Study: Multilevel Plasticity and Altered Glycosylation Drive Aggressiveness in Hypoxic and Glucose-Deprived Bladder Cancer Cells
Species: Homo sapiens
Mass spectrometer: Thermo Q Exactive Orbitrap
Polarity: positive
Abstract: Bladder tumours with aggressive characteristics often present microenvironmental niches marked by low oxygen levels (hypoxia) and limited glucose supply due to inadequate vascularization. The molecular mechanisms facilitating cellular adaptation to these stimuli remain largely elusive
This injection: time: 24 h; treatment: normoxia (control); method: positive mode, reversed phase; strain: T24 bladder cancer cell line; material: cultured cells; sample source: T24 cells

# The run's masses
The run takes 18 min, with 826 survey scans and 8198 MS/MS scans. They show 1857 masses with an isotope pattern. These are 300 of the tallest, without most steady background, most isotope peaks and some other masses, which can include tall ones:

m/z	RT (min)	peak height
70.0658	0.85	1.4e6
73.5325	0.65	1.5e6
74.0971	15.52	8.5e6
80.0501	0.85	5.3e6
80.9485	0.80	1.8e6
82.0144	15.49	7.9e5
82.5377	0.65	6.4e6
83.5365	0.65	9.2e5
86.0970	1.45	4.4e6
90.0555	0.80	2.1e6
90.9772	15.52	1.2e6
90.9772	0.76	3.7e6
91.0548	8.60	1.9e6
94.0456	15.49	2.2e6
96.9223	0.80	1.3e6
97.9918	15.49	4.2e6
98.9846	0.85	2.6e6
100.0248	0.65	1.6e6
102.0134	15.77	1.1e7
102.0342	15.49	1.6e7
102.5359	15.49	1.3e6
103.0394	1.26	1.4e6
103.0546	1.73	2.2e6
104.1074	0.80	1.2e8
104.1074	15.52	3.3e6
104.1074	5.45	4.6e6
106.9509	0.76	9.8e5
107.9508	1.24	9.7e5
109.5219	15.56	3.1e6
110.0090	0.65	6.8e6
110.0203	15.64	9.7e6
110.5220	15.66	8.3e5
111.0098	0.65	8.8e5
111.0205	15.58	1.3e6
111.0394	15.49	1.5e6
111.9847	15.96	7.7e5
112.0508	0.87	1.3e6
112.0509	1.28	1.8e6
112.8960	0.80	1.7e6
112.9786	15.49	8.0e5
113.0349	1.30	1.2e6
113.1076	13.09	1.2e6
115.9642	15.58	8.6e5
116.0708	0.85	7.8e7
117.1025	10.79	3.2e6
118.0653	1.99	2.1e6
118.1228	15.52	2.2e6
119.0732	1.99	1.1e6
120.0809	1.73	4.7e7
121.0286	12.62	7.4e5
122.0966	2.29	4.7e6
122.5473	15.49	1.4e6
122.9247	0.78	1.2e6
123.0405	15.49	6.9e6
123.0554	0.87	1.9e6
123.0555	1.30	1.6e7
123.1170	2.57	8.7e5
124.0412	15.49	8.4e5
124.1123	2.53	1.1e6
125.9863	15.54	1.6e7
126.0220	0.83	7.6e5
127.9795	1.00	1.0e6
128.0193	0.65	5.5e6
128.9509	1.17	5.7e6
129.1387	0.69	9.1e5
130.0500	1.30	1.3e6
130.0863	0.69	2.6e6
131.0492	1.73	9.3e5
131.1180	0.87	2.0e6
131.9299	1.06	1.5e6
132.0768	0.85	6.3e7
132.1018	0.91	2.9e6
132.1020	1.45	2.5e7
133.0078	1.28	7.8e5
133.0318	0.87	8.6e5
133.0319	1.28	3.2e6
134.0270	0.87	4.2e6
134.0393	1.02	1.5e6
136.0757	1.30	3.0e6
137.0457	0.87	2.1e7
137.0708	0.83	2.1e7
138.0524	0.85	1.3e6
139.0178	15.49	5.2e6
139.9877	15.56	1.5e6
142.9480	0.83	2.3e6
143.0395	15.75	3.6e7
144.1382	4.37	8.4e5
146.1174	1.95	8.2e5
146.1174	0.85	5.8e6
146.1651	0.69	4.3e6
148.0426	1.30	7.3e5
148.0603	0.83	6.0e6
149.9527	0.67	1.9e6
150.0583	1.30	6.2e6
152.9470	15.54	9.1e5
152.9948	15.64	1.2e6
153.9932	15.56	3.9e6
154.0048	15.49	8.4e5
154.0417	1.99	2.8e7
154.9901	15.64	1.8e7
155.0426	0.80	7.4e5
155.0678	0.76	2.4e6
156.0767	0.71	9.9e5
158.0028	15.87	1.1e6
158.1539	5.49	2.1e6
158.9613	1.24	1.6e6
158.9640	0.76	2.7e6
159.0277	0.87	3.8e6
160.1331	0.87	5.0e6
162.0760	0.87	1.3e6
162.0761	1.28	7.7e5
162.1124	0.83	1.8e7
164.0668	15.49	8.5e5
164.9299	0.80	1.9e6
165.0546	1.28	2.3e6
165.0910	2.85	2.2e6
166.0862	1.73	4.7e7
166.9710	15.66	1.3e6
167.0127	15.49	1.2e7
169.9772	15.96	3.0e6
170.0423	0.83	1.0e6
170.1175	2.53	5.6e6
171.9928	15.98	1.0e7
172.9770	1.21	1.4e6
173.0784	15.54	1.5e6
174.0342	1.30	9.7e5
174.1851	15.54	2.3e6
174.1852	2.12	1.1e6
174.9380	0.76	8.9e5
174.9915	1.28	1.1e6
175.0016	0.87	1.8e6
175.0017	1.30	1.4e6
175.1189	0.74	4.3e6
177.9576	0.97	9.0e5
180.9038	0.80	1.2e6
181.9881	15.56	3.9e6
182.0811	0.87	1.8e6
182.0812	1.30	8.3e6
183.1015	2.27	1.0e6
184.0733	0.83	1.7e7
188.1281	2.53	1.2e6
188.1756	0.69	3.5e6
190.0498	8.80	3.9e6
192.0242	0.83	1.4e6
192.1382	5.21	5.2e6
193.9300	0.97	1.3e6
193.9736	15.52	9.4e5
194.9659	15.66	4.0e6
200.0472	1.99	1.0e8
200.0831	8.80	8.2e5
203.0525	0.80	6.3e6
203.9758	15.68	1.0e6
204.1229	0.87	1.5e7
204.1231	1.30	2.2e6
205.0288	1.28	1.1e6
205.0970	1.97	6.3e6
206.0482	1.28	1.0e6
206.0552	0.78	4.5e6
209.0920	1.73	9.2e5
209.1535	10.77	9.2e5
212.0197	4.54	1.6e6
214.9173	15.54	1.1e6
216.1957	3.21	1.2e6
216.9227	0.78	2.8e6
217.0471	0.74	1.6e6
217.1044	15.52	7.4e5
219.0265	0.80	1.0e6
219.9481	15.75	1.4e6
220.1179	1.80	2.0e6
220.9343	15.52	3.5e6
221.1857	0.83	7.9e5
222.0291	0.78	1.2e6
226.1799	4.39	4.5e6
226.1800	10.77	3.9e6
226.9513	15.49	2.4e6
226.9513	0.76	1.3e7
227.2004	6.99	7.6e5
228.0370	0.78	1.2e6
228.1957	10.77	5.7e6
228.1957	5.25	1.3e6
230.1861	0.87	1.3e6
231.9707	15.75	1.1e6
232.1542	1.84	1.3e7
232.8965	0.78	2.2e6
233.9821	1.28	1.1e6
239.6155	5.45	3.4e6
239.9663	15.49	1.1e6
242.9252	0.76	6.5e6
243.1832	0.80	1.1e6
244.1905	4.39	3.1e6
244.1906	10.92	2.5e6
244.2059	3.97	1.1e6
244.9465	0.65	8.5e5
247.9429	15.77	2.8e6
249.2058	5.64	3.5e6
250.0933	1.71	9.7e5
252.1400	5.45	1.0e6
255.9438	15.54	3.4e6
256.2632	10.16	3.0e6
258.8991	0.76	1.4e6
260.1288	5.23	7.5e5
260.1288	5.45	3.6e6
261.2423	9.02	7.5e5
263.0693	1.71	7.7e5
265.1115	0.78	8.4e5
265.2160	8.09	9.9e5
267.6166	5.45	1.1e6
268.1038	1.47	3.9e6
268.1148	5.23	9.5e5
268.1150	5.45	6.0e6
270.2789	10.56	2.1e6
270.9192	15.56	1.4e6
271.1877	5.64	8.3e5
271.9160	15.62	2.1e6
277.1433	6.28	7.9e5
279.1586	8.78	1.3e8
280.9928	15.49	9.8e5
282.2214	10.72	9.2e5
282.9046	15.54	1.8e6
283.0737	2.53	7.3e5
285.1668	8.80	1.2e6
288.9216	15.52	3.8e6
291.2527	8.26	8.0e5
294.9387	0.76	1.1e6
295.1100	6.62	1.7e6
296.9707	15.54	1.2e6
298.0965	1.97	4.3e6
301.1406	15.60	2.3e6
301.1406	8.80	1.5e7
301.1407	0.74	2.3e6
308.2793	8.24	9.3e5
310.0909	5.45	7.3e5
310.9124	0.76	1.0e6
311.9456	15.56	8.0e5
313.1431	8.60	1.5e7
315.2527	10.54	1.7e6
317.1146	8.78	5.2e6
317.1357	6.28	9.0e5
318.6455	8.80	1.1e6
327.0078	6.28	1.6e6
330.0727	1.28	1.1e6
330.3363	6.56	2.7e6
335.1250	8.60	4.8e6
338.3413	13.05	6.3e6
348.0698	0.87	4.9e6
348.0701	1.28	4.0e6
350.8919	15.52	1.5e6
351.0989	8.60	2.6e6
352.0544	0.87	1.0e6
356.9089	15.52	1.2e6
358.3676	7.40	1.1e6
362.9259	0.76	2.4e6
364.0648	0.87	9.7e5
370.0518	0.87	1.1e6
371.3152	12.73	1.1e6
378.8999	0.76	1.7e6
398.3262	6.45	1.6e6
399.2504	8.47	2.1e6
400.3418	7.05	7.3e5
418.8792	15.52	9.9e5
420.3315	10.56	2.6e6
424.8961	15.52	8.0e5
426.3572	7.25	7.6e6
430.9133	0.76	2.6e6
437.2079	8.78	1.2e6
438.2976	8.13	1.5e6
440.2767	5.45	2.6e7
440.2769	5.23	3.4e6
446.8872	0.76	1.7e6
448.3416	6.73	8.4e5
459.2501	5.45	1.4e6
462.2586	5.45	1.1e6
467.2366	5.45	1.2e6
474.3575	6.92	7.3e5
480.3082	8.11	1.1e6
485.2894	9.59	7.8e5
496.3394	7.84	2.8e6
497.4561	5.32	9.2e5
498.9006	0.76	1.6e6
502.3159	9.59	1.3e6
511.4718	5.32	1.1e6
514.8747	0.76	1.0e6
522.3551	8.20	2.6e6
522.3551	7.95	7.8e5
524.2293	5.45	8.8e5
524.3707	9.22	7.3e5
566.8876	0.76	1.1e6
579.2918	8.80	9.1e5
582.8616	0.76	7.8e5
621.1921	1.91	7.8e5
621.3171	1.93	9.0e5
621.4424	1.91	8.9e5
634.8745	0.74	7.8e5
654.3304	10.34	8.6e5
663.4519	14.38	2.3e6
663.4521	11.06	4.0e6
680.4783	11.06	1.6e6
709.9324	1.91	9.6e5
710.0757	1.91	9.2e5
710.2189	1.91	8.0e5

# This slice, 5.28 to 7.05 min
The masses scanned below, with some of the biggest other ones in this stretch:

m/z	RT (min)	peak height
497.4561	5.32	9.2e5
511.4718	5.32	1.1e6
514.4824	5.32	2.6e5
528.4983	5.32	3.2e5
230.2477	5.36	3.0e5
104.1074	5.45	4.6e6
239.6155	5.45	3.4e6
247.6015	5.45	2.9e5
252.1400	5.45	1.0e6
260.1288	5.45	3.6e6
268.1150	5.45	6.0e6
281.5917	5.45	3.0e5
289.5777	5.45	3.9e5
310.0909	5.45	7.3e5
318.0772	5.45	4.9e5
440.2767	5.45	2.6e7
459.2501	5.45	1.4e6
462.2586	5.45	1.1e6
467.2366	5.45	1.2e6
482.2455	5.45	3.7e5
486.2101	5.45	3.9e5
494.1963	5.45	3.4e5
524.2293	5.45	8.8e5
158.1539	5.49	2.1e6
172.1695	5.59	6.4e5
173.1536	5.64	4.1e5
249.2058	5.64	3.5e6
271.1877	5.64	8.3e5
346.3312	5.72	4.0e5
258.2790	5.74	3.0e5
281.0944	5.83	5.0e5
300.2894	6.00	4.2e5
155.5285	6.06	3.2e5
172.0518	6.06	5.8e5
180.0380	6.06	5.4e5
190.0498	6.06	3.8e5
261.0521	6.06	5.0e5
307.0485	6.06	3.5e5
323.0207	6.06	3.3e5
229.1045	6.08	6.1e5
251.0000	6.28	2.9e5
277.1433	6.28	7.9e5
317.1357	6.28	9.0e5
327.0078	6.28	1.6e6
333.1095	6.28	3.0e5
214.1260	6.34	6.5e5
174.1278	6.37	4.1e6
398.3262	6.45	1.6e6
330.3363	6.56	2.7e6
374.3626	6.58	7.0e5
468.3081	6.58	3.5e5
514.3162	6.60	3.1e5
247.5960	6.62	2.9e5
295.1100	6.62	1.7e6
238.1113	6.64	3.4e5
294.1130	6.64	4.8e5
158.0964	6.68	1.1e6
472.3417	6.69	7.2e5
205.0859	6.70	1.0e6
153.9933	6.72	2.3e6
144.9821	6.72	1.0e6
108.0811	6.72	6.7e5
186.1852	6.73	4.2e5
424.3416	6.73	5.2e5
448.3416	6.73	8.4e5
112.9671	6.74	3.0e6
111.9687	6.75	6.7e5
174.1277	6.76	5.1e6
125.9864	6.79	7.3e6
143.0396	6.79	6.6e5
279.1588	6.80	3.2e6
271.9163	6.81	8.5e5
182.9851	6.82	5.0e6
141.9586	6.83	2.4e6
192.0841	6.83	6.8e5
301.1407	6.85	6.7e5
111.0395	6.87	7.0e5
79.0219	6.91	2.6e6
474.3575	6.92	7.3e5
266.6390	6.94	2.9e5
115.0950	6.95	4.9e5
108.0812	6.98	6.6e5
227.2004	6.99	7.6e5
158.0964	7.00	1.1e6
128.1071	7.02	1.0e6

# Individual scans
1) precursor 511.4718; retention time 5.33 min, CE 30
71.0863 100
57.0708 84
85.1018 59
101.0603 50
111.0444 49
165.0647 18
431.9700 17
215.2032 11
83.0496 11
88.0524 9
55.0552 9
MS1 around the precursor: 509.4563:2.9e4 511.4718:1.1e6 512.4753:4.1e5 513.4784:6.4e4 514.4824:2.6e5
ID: Composition C32H63O4+; not identified further. Class: Fatty Acyls.
Annotated peaks:
- 55.0552 = C4H7+
- 57.0708 = C4H9+
- 71.0863 = C5H11+
- 83.0496 = C5H7O+
- 85.1018 = C6H13+
- 101.0603 = C5H9O2+
- 111.0444 = C6H7O2+

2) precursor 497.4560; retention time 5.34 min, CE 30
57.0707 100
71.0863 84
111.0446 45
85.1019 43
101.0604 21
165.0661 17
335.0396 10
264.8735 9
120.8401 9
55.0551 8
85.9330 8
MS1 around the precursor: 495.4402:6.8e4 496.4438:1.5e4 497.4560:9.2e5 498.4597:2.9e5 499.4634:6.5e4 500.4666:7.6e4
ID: Ion formula probably C31H61O4+.
Annotated peaks:
- 55.0551 = C4H7+
- 57.0707 = C4H9+
- 71.0863 = C5H11+
- 85.1019 = C6H13+
- 101.0604 = C5H9O2+
- 111.0446 = C6H7O2+

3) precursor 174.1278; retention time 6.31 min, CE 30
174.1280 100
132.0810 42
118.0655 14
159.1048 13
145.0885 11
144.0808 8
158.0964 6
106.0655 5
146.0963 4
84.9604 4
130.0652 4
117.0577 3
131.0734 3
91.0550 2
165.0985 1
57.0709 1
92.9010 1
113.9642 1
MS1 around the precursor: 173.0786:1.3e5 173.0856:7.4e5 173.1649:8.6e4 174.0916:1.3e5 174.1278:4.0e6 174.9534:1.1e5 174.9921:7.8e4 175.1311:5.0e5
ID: Likely 2,2,4-Trimethyl-1,2-dihydroquinoline, CC1=CC(C)(C)Nc2ccccc21 (C12H15N, [M+H]+). Class: Quinolines and derivatives.
Possible structures for C12H15N [M+H]+ (probability):
- 2,2,4-Trimethyl-1,2-dihydroquinoline, CC1=CC(C)(C)Nc2ccccc21: 88%
- not listed: 12%
Annotated peaks:
- 106.0655 = C7H8N+ loss of C5H8
- 118.0655 = C8H8N+ loss of C4H8
- 130.0652 = C9H8N+ loss of C3H8
- 132.0810 = C9H10N+ loss of C3H6
- 144.0808 = C10H10N+ loss of C2H6
- 145.0885 = C10H11N+•
- 146.0963 = C10H12N+ loss of C2H4
- 158.0964 = C11H12N+ loss of CH4
- 159.1048 = C11H13N+•
- 174.1280 = C12H16N+ precursor

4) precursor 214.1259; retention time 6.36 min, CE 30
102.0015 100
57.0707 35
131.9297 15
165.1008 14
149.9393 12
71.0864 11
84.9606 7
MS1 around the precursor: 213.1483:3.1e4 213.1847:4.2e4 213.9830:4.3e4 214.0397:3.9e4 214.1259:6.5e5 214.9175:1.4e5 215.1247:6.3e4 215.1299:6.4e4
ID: Octhilinone, CCCCCCCCn1sccc1=O; C11H19NOS, [M+H]+. No standard was run.
Possible structures for C11H19NOS [M+H]+ (probability):
- Octhilinone, CCCCCCCCn1sccc1=O: 93%
- not listed: 7%
Annotated peaks:
- 57.0707 = C4H9+
- 71.0864 = C5H11+
- 102.0015 = C3H4NOS+

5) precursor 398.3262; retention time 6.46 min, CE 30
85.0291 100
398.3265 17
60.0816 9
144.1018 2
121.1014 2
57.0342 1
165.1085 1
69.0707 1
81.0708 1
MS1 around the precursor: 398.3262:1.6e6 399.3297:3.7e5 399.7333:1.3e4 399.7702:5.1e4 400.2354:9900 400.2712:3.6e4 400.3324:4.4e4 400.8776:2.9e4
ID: Composition C23H44NO4+; not identified further. Class: Fatty Acyls.
Annotated peaks:
- 60.0816 = C3H10N+
- 85.0291 = C4H5O2+
- 398.3265 = C23H44NO4+ precursor

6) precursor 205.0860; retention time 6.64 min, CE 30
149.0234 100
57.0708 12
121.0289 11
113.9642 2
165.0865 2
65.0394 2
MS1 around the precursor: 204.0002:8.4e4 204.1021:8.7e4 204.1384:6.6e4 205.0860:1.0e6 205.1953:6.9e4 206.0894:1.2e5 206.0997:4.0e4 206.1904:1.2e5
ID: [M+H-H2O]+ of C12H14O4; probably Monobutyl phthalate, CCCCOC(=O)c1ccccc1C(=O)O or a near isomer. Class: Benzene and substituted derivatives.
Possible structures for C12H14O4 [M+H-H2O]+ (probability):
- Monobutyl phthalate, CCCCOC(=O)c1ccccc1C(=O)O: 48%
- not listed: 52%
Annotated peaks:
- 57.0708 = C4H9+
- 121.0289 = C7H5O2+ loss of C5H8O
- 149.0234 = C8H5O3+ loss of C4H8

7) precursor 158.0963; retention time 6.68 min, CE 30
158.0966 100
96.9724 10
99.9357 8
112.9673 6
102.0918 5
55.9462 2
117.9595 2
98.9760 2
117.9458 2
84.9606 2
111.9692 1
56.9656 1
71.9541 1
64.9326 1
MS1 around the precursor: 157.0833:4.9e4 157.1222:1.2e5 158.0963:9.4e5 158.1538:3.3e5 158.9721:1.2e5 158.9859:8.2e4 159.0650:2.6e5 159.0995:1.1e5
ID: Composition C11H12N+; not identified further. Possibly formed in the source.

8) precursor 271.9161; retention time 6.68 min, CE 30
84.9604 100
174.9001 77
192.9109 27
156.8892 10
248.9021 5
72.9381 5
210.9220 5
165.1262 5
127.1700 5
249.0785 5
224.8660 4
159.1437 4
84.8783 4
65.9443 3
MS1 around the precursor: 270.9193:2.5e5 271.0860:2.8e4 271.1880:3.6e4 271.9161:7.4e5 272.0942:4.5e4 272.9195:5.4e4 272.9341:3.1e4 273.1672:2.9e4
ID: Likely inorganic or metal-containing ion.

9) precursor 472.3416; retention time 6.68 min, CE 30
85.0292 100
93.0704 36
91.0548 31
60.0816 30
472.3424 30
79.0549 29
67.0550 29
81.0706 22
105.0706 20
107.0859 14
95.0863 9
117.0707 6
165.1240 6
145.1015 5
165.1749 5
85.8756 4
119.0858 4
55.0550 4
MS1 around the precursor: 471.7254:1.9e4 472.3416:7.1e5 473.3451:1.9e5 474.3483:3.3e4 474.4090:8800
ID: Composition C29H46NO4+; not identified further.
Annotated peaks:
- 60.0816 = C3H10N+
- 67.0550 = C5H7+
- 79.0549 = C6H7+
- 81.0706 = C6H9+
- 85.0292 = C4H5O2+
- 91.0548 = C7H7+
- 93.0704 = C7H9+
- 95.0863 = C7H11+
- 105.0706 = C8H9+
- 107.0859 = C8H11+
- 117.0707 = C9H9+
- 145.1015 = C11H13+
- 472.3424 = C29H46NO4+ precursor

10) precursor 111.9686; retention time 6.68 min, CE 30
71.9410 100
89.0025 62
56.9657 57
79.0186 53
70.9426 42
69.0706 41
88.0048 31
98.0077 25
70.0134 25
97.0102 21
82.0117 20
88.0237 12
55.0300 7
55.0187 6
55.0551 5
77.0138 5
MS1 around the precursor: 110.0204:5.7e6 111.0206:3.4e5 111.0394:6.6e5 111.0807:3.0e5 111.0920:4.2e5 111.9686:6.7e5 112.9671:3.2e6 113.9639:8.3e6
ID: Unassigned.

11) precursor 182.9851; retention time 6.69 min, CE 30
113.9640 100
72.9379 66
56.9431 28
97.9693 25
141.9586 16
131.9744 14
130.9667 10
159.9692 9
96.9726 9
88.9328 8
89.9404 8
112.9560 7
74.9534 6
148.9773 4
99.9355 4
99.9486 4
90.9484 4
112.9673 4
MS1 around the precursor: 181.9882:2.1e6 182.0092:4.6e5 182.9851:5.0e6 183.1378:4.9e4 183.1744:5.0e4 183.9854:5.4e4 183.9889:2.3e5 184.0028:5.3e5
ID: Likely inorganic or metal-containing ion.

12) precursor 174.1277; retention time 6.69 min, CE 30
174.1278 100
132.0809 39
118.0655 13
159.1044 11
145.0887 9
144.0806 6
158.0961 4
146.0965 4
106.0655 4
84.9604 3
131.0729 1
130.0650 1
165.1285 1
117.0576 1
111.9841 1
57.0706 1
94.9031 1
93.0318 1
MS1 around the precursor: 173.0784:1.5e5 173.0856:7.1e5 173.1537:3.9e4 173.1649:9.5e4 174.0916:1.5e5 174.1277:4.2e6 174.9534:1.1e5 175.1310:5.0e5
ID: Likely 2,2,4-Trimethyl-1,2-dihydroquinoline, CC1=CC(C)(C)Nc2ccccc21 (C12H15N, [M+H]+).
Possible structures for C12H15N [M+H]+ (probability):
- 2,2,4-Trimethyl-1,2-dihydroquinoline, CC1=CC(C)(C)Nc2ccccc21: 88%
- not listed: 12%
Annotated peaks:
- 106.0655 = C7H8N+ loss of C5H8
- 118.0655 = C8H8N+ loss of C4H8
- 132.0809 = C9H10N+ loss of C3H6
- 144.0806 = C10H10N+ loss of C2H6
- 145.0887 = C10H11N+•
- 146.0965 = C10H12N+ loss of C2H4
- 158.0961 = C11H12N+ loss of CH4
- 159.1044 = C11H13N+•
- 174.1278 = C12H16N+ precursor

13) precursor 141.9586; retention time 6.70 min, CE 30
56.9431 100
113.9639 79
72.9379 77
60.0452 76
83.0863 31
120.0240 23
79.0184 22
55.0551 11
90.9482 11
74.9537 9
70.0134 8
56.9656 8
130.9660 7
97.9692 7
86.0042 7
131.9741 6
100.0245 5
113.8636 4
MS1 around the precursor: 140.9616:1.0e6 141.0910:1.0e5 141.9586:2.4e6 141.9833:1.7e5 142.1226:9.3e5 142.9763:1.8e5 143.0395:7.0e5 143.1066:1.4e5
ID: Likely inorganic or metal-containing ion.

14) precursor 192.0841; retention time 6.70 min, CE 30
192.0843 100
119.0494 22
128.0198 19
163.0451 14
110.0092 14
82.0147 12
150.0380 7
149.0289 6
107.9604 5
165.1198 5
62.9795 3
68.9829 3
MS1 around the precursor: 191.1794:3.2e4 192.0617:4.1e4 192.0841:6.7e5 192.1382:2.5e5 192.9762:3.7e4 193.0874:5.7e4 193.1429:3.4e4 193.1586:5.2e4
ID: Ion formula probably C11H14NS+. This spectrum alone may not be enough to confirm it.

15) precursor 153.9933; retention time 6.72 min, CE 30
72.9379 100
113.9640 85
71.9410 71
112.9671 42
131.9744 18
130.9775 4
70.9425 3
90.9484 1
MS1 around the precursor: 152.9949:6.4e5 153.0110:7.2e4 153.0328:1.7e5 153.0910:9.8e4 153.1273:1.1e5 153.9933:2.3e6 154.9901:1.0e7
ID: Likely inorganic or metal-containing ion.

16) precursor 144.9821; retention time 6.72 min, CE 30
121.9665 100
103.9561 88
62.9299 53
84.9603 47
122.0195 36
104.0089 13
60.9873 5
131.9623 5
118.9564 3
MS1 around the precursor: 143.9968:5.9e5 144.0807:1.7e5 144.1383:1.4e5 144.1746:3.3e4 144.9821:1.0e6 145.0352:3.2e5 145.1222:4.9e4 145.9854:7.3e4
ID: Likely inorganic or metal-containing ion.

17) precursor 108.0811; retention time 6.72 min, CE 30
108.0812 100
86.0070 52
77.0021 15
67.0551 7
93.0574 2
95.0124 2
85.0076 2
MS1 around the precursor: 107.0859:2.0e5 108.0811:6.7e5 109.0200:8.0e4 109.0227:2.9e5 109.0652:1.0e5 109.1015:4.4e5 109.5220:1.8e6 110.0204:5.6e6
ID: Ion formula probably C7H10N+. This spectrum alone may not be enough to confirm it.

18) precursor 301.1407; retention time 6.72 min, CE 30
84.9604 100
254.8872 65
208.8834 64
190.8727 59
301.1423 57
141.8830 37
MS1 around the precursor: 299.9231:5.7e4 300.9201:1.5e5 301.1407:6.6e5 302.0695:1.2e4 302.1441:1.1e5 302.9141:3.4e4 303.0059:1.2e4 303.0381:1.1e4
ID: Composition C16H22NaO4+; not identified further. This ion alone may not settle the call. Much of the strong signal is not assigned to this ion.

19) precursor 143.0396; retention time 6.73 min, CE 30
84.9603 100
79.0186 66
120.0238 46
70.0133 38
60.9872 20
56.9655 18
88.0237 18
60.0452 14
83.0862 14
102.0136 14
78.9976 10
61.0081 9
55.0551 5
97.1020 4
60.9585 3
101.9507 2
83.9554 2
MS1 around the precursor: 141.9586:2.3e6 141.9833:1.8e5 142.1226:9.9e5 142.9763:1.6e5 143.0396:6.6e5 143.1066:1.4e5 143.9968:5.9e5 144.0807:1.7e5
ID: Unknown.

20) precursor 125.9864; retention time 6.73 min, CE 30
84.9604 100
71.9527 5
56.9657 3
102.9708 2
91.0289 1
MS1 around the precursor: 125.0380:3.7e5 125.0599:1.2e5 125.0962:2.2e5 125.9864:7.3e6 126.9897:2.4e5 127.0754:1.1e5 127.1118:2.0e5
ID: Likely inorganic or metal-containing ion.

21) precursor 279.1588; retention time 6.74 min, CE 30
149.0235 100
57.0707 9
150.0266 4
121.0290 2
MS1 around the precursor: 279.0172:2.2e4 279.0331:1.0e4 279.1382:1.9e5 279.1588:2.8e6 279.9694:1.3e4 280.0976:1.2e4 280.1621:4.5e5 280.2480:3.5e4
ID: [M+H]+ of C16H22O4; a weak lead is Dibutyl phthalate, CCCCOC(=O)c1ccccc1C(=O)OCCCC or something close to it. Class: Benzene and substituted derivatives.
Annotated peaks:
- 57.0707 = C4H9+
- 149.0235 = C8H5O3+

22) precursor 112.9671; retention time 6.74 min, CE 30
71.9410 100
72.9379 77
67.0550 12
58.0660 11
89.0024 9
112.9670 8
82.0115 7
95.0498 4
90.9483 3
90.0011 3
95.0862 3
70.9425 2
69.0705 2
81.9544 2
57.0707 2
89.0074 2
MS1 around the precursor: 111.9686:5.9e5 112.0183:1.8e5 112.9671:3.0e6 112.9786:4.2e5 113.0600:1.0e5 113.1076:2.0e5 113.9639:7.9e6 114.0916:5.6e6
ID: Likely inorganic or metal-containing ion.

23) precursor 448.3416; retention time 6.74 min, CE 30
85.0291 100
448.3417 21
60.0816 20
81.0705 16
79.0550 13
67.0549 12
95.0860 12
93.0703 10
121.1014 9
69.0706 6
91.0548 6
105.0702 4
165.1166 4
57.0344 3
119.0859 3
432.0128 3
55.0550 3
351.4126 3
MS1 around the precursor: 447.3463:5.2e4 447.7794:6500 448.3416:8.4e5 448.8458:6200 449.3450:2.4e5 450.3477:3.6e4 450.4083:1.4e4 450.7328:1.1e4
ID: [M+H]+ of CAR 20:4, C27H45NO4; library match, given at the level the spectrum supports. Double-bond position and branching are not determined.
Annotated peaks:
- 55.0550 = C4H7+
- 57.0344 = C3H5O+
- 60.0816 = C3H10N+
- 67.0549 = C5H7+
- 69.0706 = C5H9+
- 79.0550 = C6H7+
- 81.0705 = C6H9+
- 85.0291 = C4H5O2+
- 91.0548 = C7H7+
- 93.0703 = C7H9+
- 95.0860 = C7H11+
- 105.0702 = C8H9+
- 119.0859 = C9H11+
- 121.1014 = C9H13+
- 448.3417 = C27H46NO4+ precursor

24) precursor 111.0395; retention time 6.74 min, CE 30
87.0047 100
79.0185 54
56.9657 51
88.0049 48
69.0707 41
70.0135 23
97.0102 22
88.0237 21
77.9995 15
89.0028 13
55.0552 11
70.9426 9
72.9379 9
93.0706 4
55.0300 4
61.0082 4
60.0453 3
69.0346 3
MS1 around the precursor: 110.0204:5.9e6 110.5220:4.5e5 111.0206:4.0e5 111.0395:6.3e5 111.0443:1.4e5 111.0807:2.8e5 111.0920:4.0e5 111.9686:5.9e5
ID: Not annotated. The spectrum may be mixed.

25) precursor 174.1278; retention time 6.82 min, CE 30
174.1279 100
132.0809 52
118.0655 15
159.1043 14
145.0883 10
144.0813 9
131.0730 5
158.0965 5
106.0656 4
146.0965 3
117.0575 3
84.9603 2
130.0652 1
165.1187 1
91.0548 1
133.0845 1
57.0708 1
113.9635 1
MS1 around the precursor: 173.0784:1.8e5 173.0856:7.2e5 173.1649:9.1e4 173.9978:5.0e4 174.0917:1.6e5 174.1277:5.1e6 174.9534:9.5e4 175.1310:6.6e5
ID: Likely 2,2,4-Trimethyl-1,2-dihydroquinoline, CC1=CC(C)(C)Nc2ccccc21 (C12H15N, [M+H]+).
Possible structures for C12H15N [M+H]+ (probability):
- 2,2,4-Trimethyl-1,2-dihydroquinoline, CC1=CC(C)(C)Nc2ccccc21: 88%
- not listed: 12%
Annotated peaks:
- 106.0656 = C7H8N+ loss of C5H8
- 118.0655 = C8H8N+ loss of C4H8
- 132.0809 = C9H10N+ loss of C3H6
- 144.0813 = C10H10N+ loss of C2H6
- 145.0883 = C10H11N+•
- 146.0965 = C10H12N+ loss of C2H4
- 158.0965 = C11H12N+ loss of CH4
- 159.1043 = C11H13N+•
- 174.1279 = C12H16N+ precursor

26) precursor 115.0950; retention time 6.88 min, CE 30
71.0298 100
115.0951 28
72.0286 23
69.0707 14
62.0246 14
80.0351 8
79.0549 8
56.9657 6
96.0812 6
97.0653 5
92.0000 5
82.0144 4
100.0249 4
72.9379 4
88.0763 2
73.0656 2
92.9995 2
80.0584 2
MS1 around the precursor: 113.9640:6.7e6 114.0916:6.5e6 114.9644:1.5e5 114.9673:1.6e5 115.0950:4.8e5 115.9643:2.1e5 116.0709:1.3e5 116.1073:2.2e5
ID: Ion formula probably C6H12NO+. The selected precursor is its M+1 isotope peak. The spectrum may be mixed.

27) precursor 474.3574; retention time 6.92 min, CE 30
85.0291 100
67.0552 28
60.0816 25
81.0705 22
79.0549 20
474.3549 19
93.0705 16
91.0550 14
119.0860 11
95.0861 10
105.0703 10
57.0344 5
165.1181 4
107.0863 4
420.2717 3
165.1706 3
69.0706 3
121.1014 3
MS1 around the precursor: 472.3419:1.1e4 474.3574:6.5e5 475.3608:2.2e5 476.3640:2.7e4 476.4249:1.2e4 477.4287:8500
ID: Composition C29H48NO4+; not identified further.
Annotated peaks:
- 57.0344 = C3H5O+
- 60.0816 = C3H10N+
- 67.0552 = C5H7+
- 79.0549 = C6H7+
- 81.0705 = C6H9+
- 85.0291 = C4H5O2+
- 91.0550 = C7H7+
- 93.0705 = C7H9+
- 95.0861 = C7H11+
- 105.0703 = C8H9+
- 107.0863 = C8H11+
- 119.0860 = C9H11+
- 474.3549 = C29H48NO4+ precursor

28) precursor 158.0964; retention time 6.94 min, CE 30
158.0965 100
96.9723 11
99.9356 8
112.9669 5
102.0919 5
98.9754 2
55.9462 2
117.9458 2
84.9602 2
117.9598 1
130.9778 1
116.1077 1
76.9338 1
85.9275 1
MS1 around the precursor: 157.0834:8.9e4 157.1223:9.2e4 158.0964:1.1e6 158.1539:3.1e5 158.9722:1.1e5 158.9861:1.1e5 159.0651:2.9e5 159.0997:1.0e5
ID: Ion formula probably C11H12N+. Possibly formed in the source.

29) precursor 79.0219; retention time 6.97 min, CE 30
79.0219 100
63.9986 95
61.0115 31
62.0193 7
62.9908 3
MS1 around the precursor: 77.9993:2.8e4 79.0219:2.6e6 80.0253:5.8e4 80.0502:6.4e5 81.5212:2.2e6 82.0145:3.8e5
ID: Ion formula probably C2H7OS+.
Possible structures for C2H6OS [M+H]+ (probability):
- Dimethyl sulfoxide, C[S+](C)[O-]: 41%
- 2-Mercaptoethanol, OCCS: 4%
- not listed: 55%
Annotated peaks:
- 61.0115 = C2H5S+ loss of H2O
- 79.0219 = C2H7OS+ precursor

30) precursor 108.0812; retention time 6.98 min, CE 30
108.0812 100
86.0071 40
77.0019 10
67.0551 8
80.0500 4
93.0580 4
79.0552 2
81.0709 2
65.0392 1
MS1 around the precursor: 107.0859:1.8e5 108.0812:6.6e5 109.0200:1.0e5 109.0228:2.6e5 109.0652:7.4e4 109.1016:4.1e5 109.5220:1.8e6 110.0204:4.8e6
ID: Ion formula probably C7H10N+. This spectrum alone may not be enough to confirm it.

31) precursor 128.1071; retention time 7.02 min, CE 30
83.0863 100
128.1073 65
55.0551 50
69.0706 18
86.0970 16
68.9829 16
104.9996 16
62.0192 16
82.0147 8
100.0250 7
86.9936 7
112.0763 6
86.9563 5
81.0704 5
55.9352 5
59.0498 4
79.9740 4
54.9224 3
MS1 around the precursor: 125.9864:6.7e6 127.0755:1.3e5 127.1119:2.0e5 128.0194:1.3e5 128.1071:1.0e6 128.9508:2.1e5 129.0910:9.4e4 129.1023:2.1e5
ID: Ion formula probably C7H14NO+.
Possible structures for C7H13NO [M+H]+ (probability):
- N-Cyclohexylformamide, O=CNC1CCCCC1: 29%
- Cyclohexanecarboxamide, NC(=O)C1CCCCC1: 5%
- not listed: 66%
Annotated peaks:
- 55.0551 = C4H7+ loss of C3H7NO
- 69.0706 = C5H9+ loss of C2H5NO
- 81.0704 = C6H9+ loss of CH5NO
- 83.0863 = C6H11+ loss of CH3NO
- 86.0970 = C5H12N+ loss of C2H2O
- 112.0763 = C6H10NO+ loss of CH4
- 128.1073 = C7H14NO+ precursor

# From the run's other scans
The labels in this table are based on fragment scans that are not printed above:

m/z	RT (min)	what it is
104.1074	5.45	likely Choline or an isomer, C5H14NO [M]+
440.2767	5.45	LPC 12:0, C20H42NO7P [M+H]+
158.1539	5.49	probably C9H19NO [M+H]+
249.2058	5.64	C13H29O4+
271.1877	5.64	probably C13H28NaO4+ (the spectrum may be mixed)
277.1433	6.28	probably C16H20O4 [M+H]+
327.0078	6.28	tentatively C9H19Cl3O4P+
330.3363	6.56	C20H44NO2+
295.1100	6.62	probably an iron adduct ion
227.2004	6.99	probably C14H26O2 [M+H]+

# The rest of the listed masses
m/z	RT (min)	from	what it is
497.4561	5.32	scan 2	tentatively C31H61O4+
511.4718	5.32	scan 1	C32H63O4+
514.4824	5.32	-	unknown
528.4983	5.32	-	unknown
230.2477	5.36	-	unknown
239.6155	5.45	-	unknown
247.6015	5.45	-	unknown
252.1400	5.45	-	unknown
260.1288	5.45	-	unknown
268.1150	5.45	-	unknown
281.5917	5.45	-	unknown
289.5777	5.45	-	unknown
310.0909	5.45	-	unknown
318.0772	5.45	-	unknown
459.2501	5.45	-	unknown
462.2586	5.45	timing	probably [M+Na]+ of the molecule that gives 440.2767 (LPC 12:0)
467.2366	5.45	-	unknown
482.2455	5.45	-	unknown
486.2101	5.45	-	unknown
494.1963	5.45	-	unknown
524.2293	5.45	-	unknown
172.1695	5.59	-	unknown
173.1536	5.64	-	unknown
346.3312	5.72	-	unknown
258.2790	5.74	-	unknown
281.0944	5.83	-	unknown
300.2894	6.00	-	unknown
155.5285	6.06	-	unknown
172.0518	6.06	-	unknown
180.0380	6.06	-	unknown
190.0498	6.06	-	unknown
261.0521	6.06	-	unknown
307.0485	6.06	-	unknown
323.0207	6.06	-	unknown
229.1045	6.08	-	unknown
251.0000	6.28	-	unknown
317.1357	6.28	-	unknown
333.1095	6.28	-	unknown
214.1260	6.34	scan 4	Octhilinone, C11H19NOS [M+H]+, usually a lab contaminant
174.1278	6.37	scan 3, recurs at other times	likely 2,2,4-Trimethyl-1,2-dihydroquinoline, C12H15N [M+H]+, usually a lab contaminant (perhaps background, or a peak's tail)
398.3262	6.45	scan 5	C23H44NO4+
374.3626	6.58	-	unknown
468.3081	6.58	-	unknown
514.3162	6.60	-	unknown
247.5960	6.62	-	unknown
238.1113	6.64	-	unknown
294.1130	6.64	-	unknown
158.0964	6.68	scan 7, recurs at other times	probably C11H12N+ (perhaps background, or a peak's tail)
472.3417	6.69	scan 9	C29H46NO4+
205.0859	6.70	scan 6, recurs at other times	likely Monobutyl phthalate or an isomer, C12H14O4 [M+H-H2O]+, usually a lab contaminant (perhaps background, or a peak's tail)
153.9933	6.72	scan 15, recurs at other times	probably an inorganic or metal-containing ion (perhaps background, or a peak's tail)
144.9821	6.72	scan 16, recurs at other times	probably an inorganic or metal-containing ion (perhaps background, or a peak's tail)
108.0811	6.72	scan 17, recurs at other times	tentatively C7H10N+ (perhaps background, or a peak's tail)
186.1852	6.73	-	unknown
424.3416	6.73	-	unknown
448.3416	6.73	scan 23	putatively CAR 20:4, C27H45NO4 [M+H]+
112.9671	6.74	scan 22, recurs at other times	probably an inorganic or metal-containing ion (perhaps background, or a peak's tail)
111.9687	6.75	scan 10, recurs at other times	unknown (perhaps background, or a peak's tail)
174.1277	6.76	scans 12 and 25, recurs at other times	likely 2,2,4-Trimethyl-1,2-dihydroquinoline, C12H15N [M+H]+, usually a lab contaminant (perhaps background, or a peak's tail)
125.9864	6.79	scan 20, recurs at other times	probably an inorganic or metal-containing ion (perhaps background, or a peak's tail)
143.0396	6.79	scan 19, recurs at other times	unknown (perhaps background, or a peak's tail)
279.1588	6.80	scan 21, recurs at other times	tentatively Dibutyl phthalate or an isomer, C16H22O4 [M+H]+, usually a lab contaminant (perhaps background, or a peak's tail)
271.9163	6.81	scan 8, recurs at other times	probably an inorganic or metal-containing ion (perhaps background, or a peak's tail)
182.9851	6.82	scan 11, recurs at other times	probably an inorganic or metal-containing ion (perhaps background, or a peak's tail)
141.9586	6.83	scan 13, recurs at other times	probably an inorganic or metal-containing ion (perhaps background, or a peak's tail)
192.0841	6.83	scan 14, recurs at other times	tentatively C11H14NS+ (perhaps background, or a peak's tail)
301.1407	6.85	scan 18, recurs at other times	probably C16H22NaO4+ (the spectrum may be mixed) (perhaps background, or a peak's tail)
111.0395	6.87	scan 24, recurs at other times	unknown (perhaps background, or a peak's tail)
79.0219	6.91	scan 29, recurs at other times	tentatively C2H7OS+ (perhaps background, or a peak's tail)
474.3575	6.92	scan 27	C29H48NO4+
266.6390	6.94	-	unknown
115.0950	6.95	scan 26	perhaps an isotope peak of C6H12NO+
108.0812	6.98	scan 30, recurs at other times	tentatively C7H10N+ (perhaps background, or a peak's tail)
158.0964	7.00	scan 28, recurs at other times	tentatively C11H12N+ (perhaps background, or a peak's tail)
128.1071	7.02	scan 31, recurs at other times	tentatively C7H14NO+ (perhaps background, or a peak's tail)

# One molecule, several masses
- At 5.45 min, 2 masses probably come from one molecule, LPC 12:0 (C20H42NO7P): 440.2767 [M+H]+ and 462.2586 [M+Na]+.